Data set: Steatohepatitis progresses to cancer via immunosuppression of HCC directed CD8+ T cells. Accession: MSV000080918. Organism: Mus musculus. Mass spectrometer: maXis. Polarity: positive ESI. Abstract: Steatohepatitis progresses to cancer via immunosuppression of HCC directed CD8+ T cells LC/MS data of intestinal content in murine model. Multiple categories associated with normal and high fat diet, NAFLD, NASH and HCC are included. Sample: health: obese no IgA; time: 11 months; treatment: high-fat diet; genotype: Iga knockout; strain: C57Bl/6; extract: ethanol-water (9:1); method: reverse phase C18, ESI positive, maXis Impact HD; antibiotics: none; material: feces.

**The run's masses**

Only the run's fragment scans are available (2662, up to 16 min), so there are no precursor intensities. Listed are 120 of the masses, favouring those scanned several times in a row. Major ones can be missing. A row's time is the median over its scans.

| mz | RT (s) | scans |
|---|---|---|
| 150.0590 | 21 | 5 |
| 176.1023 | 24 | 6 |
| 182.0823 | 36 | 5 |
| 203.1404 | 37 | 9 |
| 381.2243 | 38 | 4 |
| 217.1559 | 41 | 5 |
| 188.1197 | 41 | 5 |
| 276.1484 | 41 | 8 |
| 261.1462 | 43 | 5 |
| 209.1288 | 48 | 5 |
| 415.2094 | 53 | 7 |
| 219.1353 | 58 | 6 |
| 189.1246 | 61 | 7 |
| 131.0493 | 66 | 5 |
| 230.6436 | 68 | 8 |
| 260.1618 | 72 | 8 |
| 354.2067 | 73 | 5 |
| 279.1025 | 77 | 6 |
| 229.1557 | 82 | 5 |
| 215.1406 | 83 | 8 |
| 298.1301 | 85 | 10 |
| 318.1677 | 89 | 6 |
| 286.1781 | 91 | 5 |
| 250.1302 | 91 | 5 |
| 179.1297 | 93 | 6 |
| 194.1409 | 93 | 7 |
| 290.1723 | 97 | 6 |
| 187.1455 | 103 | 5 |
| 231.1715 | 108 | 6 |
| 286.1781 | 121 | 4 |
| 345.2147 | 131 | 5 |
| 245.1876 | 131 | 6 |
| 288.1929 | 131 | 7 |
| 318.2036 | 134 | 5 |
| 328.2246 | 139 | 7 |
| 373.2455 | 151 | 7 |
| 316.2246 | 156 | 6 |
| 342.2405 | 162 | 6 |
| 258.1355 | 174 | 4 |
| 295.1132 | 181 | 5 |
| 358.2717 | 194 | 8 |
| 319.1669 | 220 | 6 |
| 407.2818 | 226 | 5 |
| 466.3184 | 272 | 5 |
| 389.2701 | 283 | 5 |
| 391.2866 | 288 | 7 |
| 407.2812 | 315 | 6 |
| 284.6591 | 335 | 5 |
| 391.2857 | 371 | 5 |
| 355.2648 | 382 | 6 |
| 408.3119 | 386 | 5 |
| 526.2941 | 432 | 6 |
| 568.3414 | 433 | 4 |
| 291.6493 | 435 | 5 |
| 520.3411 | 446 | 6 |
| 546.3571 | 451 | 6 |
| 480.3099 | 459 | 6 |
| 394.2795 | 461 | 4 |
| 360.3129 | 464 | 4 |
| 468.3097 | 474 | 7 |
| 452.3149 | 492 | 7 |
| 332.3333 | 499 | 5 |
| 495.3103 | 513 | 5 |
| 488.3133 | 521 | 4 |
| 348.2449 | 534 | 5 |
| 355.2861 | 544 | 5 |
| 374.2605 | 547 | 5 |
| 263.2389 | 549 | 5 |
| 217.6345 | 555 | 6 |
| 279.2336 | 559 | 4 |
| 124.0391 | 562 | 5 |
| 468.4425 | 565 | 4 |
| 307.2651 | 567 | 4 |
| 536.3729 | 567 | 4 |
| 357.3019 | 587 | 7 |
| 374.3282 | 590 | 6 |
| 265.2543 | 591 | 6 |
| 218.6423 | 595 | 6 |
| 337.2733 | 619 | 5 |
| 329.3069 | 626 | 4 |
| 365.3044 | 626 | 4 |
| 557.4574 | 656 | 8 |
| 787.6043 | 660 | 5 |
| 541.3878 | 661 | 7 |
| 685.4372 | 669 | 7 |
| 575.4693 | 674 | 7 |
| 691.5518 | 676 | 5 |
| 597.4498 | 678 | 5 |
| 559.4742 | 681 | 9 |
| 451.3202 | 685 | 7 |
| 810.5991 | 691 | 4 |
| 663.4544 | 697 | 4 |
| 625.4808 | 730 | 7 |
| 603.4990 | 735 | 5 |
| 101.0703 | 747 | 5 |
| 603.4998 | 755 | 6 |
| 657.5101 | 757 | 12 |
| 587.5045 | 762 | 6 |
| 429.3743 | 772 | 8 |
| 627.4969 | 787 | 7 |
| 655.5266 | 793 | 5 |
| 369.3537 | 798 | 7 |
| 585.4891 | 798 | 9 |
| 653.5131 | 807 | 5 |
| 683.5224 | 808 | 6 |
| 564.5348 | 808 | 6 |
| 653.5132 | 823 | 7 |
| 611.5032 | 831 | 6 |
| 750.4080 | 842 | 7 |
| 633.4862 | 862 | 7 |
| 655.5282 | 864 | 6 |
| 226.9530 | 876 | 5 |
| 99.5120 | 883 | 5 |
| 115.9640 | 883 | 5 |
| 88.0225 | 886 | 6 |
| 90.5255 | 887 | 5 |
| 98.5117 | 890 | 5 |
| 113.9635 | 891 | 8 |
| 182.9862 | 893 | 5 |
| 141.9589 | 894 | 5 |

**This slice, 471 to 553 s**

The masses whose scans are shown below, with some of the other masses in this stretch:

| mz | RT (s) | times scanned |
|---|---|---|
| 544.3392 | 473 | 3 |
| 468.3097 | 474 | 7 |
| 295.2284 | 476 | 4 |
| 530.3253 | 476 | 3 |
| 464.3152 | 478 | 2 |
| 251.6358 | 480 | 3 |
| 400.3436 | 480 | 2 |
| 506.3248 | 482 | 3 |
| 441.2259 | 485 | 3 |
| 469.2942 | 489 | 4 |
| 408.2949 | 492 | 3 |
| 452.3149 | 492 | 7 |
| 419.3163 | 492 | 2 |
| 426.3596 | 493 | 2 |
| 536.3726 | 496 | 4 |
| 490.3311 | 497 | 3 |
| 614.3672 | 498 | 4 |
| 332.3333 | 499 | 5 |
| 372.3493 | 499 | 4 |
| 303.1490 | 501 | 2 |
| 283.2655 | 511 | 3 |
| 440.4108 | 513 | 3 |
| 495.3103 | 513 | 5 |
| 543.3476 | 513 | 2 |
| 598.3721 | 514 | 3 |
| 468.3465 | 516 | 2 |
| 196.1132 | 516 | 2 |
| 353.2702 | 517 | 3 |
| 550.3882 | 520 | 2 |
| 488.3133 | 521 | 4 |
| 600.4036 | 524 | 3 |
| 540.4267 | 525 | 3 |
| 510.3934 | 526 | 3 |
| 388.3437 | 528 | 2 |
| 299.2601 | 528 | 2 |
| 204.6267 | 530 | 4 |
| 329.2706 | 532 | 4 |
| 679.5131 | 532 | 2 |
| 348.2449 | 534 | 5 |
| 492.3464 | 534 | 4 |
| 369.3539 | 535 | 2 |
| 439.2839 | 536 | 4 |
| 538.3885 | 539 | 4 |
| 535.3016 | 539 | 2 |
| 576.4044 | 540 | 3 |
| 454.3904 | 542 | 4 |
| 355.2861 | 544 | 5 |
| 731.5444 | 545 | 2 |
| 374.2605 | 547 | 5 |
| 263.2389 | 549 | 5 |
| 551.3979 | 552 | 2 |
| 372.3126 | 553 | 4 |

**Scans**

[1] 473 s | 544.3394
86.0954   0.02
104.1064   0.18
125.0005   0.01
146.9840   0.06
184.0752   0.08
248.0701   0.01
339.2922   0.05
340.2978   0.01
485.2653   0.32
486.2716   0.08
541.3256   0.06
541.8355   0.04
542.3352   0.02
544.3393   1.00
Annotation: C26H52NNaO7P+; most likely C26H52NO7P as [M+Na]+. No structure assigned. Class: Glycerophospholipids.
Assigned peaks: m/z 104.1064 C5H14NO+ | m/z 146.9840 C4H4O4P+ | m/z 184.0752 C12H10NO+ | m/z 485.2653 C23H43NaO7P+ (loss of C3H9N) | m/z 544.3393 precursor

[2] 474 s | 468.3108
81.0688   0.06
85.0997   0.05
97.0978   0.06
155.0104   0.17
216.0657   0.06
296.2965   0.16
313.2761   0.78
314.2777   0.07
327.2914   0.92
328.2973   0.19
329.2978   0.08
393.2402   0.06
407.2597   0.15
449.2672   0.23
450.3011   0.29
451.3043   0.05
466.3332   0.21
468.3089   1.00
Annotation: LPE 17:0, C22H46NO7P, [M+H]+; lysophosphatidylethanolamine by its class-specific fragments.
Assigned peaks: m/z 155.0104 C3H8O5P+ | m/z 296.2965 C19H38NO+ | m/z 313.2761 C19H37O3+ | m/z 327.2914 C20H39O3+ | m/z 393.2402 C19H38O6P+ (loss of C3H9NO) | m/z 450.3011 C22H45NO6P+ (loss of H2O) | m/z 468.3089 precursor

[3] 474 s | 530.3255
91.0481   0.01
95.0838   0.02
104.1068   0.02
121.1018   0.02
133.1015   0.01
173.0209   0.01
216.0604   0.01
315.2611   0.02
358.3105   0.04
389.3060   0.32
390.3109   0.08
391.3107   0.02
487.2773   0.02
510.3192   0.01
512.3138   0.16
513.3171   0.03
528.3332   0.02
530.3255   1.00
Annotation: Level 3: LPE 22:4 | C27H48NO7P | [M+H]+.
Assigned peaks: m/z 121.1018 C9H13+ | m/z 133.1015 C10H13+ | m/z 173.0209 C3H10O6P+ | m/z 358.3105 C24H40NO+ | m/z 389.3060 C25H41O3+ | m/z 512.3138 C27H47NO6P+ (loss of H2O) | m/z 530.3255 precursor

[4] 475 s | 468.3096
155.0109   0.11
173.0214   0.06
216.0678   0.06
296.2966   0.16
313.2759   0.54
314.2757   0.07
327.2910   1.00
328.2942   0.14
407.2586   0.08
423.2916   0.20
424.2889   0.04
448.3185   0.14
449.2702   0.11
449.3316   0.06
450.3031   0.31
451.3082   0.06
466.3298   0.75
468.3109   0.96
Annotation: lysophosphatidylethanolamine; LPE 17:0; C22H46NO7P; [M+H]+.
Assigned peaks: m/z 155.0109 C3H8O5P+ | m/z 173.0214 C3H10O6P+ | m/z 296.2966 C19H38NO+ | m/z 313.2759 C19H37O3+ | m/z 327.2910 C20H39O3+ | m/z 407.2586 C20H40O6P+ (loss of C2H7NO) | m/z 468.3109 precursor

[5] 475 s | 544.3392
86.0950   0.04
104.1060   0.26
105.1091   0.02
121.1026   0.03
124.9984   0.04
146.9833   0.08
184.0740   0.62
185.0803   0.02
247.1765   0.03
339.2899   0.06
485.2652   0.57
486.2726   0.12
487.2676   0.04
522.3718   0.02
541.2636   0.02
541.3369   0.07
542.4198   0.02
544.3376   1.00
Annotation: Composition C26H52NNaO7P+; not identified further. Class: Glycerophospholipids.
Assigned peaks: m/z 146.9833 C4H4O4P+ | m/z 339.2899 C21H39O3+ | m/z 485.2652 C23H43NaO7P+ (loss of C3H9N) | m/z 544.3376 precursor

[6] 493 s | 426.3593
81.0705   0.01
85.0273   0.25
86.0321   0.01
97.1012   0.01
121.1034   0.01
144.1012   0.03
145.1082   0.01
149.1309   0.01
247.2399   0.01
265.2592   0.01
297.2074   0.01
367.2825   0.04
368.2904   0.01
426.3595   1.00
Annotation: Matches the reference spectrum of CAR 18:1: C25H47NO4, ion [M+H]+. (acylcarnitine).
Assigned peaks: m/z 144.1012 C7H14NO2+ | m/z 367.2825 C22H39O4+ (loss of C3H9N) | m/z 426.3595 precursor

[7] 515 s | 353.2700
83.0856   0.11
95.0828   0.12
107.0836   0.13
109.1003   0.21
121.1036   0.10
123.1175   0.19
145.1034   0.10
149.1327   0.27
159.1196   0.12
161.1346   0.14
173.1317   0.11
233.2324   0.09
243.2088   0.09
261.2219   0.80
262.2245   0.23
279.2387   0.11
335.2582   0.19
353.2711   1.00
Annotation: Composition C21H37O4+; not identified further.
Assigned peaks: m/z 83.0856 C6H11+ | m/z 123.1175 C9H15+ | m/z 149.1327 C11H17+ | m/z 173.1317 C13H17+ | m/z 261.2219 C18H29O+ (loss of C3H8O3) | m/z 335.2582 C21H35O3+ (loss of H2O) | m/z 353.2711 precursor

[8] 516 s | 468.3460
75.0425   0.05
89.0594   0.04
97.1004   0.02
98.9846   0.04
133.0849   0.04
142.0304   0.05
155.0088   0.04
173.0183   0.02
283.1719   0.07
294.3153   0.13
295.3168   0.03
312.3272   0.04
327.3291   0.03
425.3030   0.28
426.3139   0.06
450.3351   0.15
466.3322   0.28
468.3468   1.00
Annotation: Composition C23H51NO6P+; not identified further. Class: Glycerophospholipids.
Assigned peaks: m/z 97.1004 C7H13+ | m/z 98.9846 H4O4P+ | m/z 294.3153 C20H40N+ | m/z 312.3272 C20H42NO+ | m/z 425.3030 C21H46O6P+ (loss of C2H5N) | m/z 450.3351 C23H49NO5P+ (loss of H2O) | m/z 468.3468 precursor

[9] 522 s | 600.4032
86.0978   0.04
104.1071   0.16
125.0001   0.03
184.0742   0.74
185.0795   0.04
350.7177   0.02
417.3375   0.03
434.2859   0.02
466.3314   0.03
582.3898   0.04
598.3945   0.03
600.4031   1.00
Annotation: Fragments are those of a lysophosphatidylcholine. Mass fits LPC 24:4, C32H58NO7P, as [M+H]+.
Assigned peaks: m/z 104.1071 C5H14NO+ | m/z 184.0742 C5H15NO4P+ | m/z 582.3898 C32H57NO6P+ (loss of H2O) | m/z 600.4031 precursor

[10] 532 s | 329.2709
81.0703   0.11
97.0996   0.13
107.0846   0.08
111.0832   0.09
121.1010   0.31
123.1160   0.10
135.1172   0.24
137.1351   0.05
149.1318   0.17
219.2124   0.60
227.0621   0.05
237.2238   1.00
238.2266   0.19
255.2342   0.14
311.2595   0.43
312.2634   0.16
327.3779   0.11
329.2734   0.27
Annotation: Composition C19H37O4+; not identified further. This scan alone may not settle the call.
Assigned peaks: m/z 81.0703 C6H9+ | m/z 107.0846 C8H11+ | m/z 121.1010 C9H13+ | m/z 123.1160 C9H15+ | m/z 135.1172 C10H15+ | m/z 149.1318 C11H17+ | m/z 219.2124 C16H27+ | m/z 311.2595 C19H35O3+ (loss of H2O)

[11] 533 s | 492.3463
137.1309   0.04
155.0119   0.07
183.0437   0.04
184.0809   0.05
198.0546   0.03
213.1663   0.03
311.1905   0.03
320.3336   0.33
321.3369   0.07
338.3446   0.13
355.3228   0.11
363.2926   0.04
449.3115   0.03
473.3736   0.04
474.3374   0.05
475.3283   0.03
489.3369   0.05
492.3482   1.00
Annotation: Ion formula probably C25H51NO6P+. This scan alone may not settle the call.

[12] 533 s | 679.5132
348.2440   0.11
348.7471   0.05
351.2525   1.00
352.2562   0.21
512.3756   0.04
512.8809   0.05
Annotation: Likely the lipid MG 16:1 (C19H36O4, [2M+Na]+). Another ion of the same compound would help confirm this.

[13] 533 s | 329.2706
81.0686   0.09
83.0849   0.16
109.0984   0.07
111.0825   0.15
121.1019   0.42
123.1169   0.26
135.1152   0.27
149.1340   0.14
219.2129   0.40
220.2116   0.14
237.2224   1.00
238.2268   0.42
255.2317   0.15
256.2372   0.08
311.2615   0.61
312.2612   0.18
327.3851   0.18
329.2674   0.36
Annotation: Comes out with scan 12, and the two masses fit one molecule, C19H36O4, as [2M+Na]+ there and [M+H]+ here. So this ion is probably C19H37O4+.

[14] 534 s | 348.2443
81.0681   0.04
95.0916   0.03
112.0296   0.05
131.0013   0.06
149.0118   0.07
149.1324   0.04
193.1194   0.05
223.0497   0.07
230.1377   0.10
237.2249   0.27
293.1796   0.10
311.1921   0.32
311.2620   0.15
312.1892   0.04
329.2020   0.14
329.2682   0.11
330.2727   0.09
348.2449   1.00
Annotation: Low-mass fragments fit 149.1324 C11H17+.

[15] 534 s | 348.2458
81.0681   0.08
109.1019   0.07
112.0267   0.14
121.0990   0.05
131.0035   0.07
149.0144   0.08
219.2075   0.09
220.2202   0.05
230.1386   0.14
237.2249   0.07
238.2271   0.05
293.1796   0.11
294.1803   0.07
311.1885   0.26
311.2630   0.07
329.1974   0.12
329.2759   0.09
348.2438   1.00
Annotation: Low-mass fragments fit 109.1019 C8H13+.

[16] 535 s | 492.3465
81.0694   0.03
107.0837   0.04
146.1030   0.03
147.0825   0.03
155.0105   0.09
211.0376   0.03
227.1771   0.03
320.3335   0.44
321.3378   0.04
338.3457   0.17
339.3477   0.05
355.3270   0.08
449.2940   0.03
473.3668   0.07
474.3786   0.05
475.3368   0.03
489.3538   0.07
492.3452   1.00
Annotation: Likely the lipid LPE O-20:2 (C25H50NO6P, [M+H]+).
Assigned peaks: m/z 81.0694 C6H9+ | m/z 155.0105 C3H8O5P+ | m/z 211.0376 C6H12O6P+ | m/z 320.3335 C22H42N+ | m/z 492.3452 precursor

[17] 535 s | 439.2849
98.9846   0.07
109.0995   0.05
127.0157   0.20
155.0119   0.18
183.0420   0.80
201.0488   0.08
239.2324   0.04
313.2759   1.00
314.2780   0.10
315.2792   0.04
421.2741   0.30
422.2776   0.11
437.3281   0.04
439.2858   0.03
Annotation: [M+H]+ of C21H43O7P; a weak lead is CCCCCCCCCCCCCCCC(=O)OCC(O)COP(=O)(O)OCC or something close to it. Class: Glycerophospholipids.
Assigned peaks: m/z 98.9846 H4O4P+ | m/z 127.0157 C2H8O4P+ | m/z 183.0420 C5H12O5P+ | m/z 313.2759 C19H37O3+ | m/z 421.2741 C21H42O6P+ (loss of H2O) | m/z 439.2858 precursor

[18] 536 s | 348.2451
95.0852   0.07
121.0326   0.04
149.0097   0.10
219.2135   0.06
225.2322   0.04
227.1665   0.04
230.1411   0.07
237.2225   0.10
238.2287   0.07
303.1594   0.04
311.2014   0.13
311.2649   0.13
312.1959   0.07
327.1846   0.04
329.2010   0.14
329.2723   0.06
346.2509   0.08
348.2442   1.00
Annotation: Low-mass fragments fit 95.0852 C7H11+.

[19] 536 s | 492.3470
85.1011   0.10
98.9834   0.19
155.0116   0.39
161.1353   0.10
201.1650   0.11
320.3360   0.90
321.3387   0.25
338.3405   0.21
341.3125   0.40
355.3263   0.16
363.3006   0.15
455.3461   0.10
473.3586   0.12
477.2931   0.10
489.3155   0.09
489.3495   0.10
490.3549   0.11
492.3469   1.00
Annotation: Ion formula probably C25H51NO6P+.

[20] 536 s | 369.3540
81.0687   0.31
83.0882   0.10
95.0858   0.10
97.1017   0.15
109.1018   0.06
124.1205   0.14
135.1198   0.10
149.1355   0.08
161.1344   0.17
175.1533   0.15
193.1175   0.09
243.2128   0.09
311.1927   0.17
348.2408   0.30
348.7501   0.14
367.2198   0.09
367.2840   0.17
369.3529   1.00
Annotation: Ion formula probably C27H45+.

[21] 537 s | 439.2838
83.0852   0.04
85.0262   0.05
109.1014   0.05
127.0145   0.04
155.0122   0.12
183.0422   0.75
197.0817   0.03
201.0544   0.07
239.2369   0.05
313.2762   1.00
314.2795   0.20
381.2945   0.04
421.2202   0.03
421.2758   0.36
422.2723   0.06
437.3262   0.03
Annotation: [M+H]+ of C21H43O7P; a weak lead is CCCCCCCCCCCCCCCC(=O)OCC(O)COP(=O)(O)OCC or something close to it. Class: Glycerophospholipids.
Assigned peaks: m/z 109.1014 C8H13+ | m/z 183.0422 C5H12O5P+ | m/z 239.2369 C16H31O+ | m/z 313.2762 C19H37O3+

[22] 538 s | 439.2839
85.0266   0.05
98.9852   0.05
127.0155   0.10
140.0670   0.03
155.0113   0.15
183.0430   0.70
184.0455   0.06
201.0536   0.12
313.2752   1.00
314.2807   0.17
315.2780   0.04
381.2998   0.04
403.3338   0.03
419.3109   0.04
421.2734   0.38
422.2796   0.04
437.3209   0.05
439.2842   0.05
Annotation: [M+H]+ of C21H43O7P; a weak lead is CCCCCCCCCCCCCCCC(=O)OCC(O)COP(=O)(O)OCC or something close to it. Class: Glycerophospholipids.
Assigned peaks: m/z 98.9852 H4O4P+ | m/z 127.0155 C2H8O4P+ | m/z 155.0113 C3H8O5P+ | m/z 183.0430 C5H12O5P+ | m/z 313.2752 C19H37O3+ | m/z 421.2734 C21H42O6P+ (loss of H2O) | m/z 439.2842 precursor

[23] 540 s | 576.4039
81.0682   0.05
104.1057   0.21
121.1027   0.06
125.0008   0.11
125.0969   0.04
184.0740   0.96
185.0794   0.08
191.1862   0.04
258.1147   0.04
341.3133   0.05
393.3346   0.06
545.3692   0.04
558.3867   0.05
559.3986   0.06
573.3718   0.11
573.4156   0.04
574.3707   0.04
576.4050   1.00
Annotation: [M+H]+ of LPC 22:2, C30H58NO7P (rule-based lipid annotation).
Assigned peaks: m/z 125.0008 C2H6O4P+ | m/z 184.0740 C5H15NO4P+ | m/z 393.3346 C25H45O3+ | m/z 576.4050 precursor

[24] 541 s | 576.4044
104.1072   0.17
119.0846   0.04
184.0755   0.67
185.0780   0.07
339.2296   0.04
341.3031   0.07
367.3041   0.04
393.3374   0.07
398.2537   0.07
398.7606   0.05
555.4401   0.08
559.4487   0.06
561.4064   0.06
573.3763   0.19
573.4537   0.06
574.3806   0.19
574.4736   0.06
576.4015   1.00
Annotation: Likely the lipid LPC 22:2 (C30H58NO7P, [M+H]+).
Assigned peaks: m/z 104.1072 C5H14NO+ | m/z 184.0755 C12H10NO+ | m/z 339.2296 C16H36O5P+ | m/z 393.3374 C25H45O3+ | m/z 576.4015 precursor

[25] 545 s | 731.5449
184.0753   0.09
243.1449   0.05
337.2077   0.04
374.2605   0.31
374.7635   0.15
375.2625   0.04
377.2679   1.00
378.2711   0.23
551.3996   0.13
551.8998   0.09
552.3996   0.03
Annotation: Composition C42H76NaO8+; not identified further. This scan alone may not settle the call.

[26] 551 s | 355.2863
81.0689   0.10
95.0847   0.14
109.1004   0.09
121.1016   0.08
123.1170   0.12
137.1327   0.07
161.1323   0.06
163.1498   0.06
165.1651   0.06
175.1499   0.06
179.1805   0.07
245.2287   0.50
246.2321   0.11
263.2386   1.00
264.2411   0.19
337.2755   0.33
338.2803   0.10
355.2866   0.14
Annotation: [M+H]+ of MG 18:2, C21H38O4; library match, given at the level the spectrum supports. Double-bond position and branching are not determined. Class: monoacylglycerol.
Assigned peaks: m/z 95.0847 C7H11+ | m/z 109.1004 C8H13+ | m/z 121.1016 C9H13+ | m/z 123.1170 C9H15+ | m/z 137.1327 C10H17+ | m/z 161.1323 C12H17+ | m/z 179.1805 C13H23+ | m/z 263.2386 C18H31O+ (loss of C3H8O3) | m/z 337.2755 C21H37O3+ (loss of H2O) | m/z 355.2866 precursor

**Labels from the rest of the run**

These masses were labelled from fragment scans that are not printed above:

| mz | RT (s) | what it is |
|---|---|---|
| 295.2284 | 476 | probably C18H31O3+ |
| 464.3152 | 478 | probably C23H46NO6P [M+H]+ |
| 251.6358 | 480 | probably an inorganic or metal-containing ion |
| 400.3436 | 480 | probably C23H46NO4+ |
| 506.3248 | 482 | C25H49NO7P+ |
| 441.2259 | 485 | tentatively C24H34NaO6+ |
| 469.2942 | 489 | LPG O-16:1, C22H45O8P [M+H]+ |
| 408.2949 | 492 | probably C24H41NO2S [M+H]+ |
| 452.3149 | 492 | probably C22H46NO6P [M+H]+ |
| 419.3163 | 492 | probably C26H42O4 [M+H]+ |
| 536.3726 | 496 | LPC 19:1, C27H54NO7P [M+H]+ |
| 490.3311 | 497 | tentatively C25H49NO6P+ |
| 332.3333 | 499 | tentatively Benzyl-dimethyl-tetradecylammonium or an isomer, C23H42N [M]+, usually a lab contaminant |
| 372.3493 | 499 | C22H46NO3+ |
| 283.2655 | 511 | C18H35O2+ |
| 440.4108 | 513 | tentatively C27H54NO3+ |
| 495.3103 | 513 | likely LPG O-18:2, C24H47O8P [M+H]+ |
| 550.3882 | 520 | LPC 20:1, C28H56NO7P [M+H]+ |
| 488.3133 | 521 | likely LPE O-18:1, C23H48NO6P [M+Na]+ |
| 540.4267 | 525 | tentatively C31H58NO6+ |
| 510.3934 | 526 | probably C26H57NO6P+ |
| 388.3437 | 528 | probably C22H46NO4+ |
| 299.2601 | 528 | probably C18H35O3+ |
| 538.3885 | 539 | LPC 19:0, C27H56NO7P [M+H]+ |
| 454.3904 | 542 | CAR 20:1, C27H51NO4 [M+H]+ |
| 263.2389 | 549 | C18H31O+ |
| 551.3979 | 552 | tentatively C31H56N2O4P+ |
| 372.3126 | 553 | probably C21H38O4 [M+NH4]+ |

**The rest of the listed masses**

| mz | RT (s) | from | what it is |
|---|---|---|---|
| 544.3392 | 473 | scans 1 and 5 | probably C26H52NO7P [M+Na]+ |
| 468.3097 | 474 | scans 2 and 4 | LPE 17:0, C22H46NO7P [M+H]+ |
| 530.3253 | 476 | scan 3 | LPE 22:4, C27H48NO7P [M+H]+ |
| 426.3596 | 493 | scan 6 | putatively CAR 18:1, C25H47NO4 [M+H]+ |
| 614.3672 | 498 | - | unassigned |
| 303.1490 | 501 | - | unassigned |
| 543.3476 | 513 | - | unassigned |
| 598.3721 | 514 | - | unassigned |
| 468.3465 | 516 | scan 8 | C23H51NO6P+ |
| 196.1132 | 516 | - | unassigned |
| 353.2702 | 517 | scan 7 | C21H37O4+ |
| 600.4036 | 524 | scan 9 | LPC 24:4, C32H58NO7P [M+H]+ |
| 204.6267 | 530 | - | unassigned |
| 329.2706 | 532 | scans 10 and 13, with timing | probably [M+H]+ of the molecule that gives 679.5131 (likely MG 16:1) |
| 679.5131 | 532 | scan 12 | likely MG 16:1, C19H36O4 [2M+Na]+ |
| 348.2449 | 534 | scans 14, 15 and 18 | unassigned |
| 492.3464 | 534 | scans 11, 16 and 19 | likely LPE O-20:2, C25H50NO6P [M+H]+ |
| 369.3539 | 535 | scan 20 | tentatively C27H45+ |
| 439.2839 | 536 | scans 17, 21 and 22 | tentatively CCCCCCCCCCCCCCCC(=O)OCC(O)COP(=O)(O)OCC or an isomer, C21H43O7P [M+H]+ |
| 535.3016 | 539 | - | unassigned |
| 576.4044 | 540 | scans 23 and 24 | LPC 22:2, C30H58NO7P [M+H]+ |
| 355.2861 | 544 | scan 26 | putatively MG 18:2, C21H38O4 [M+H]+ |
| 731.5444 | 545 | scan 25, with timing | probably [2M+Na]+ of the molecule that gives 355.2861 (putatively MG 18:2) |
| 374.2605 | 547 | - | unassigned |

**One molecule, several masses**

- At 532 s, 2 masses probably come from one molecule, likely MG 16:1 (C19H36O4): 679.5131 [2M+Na]+ and 329.2706 [M+H]+.
- At 544 s, 2 masses probably come from one molecule, putatively MG 18:2 (C21H38O4): 355.2861 [M+H]+ and 731.5444 [2M+Na]+.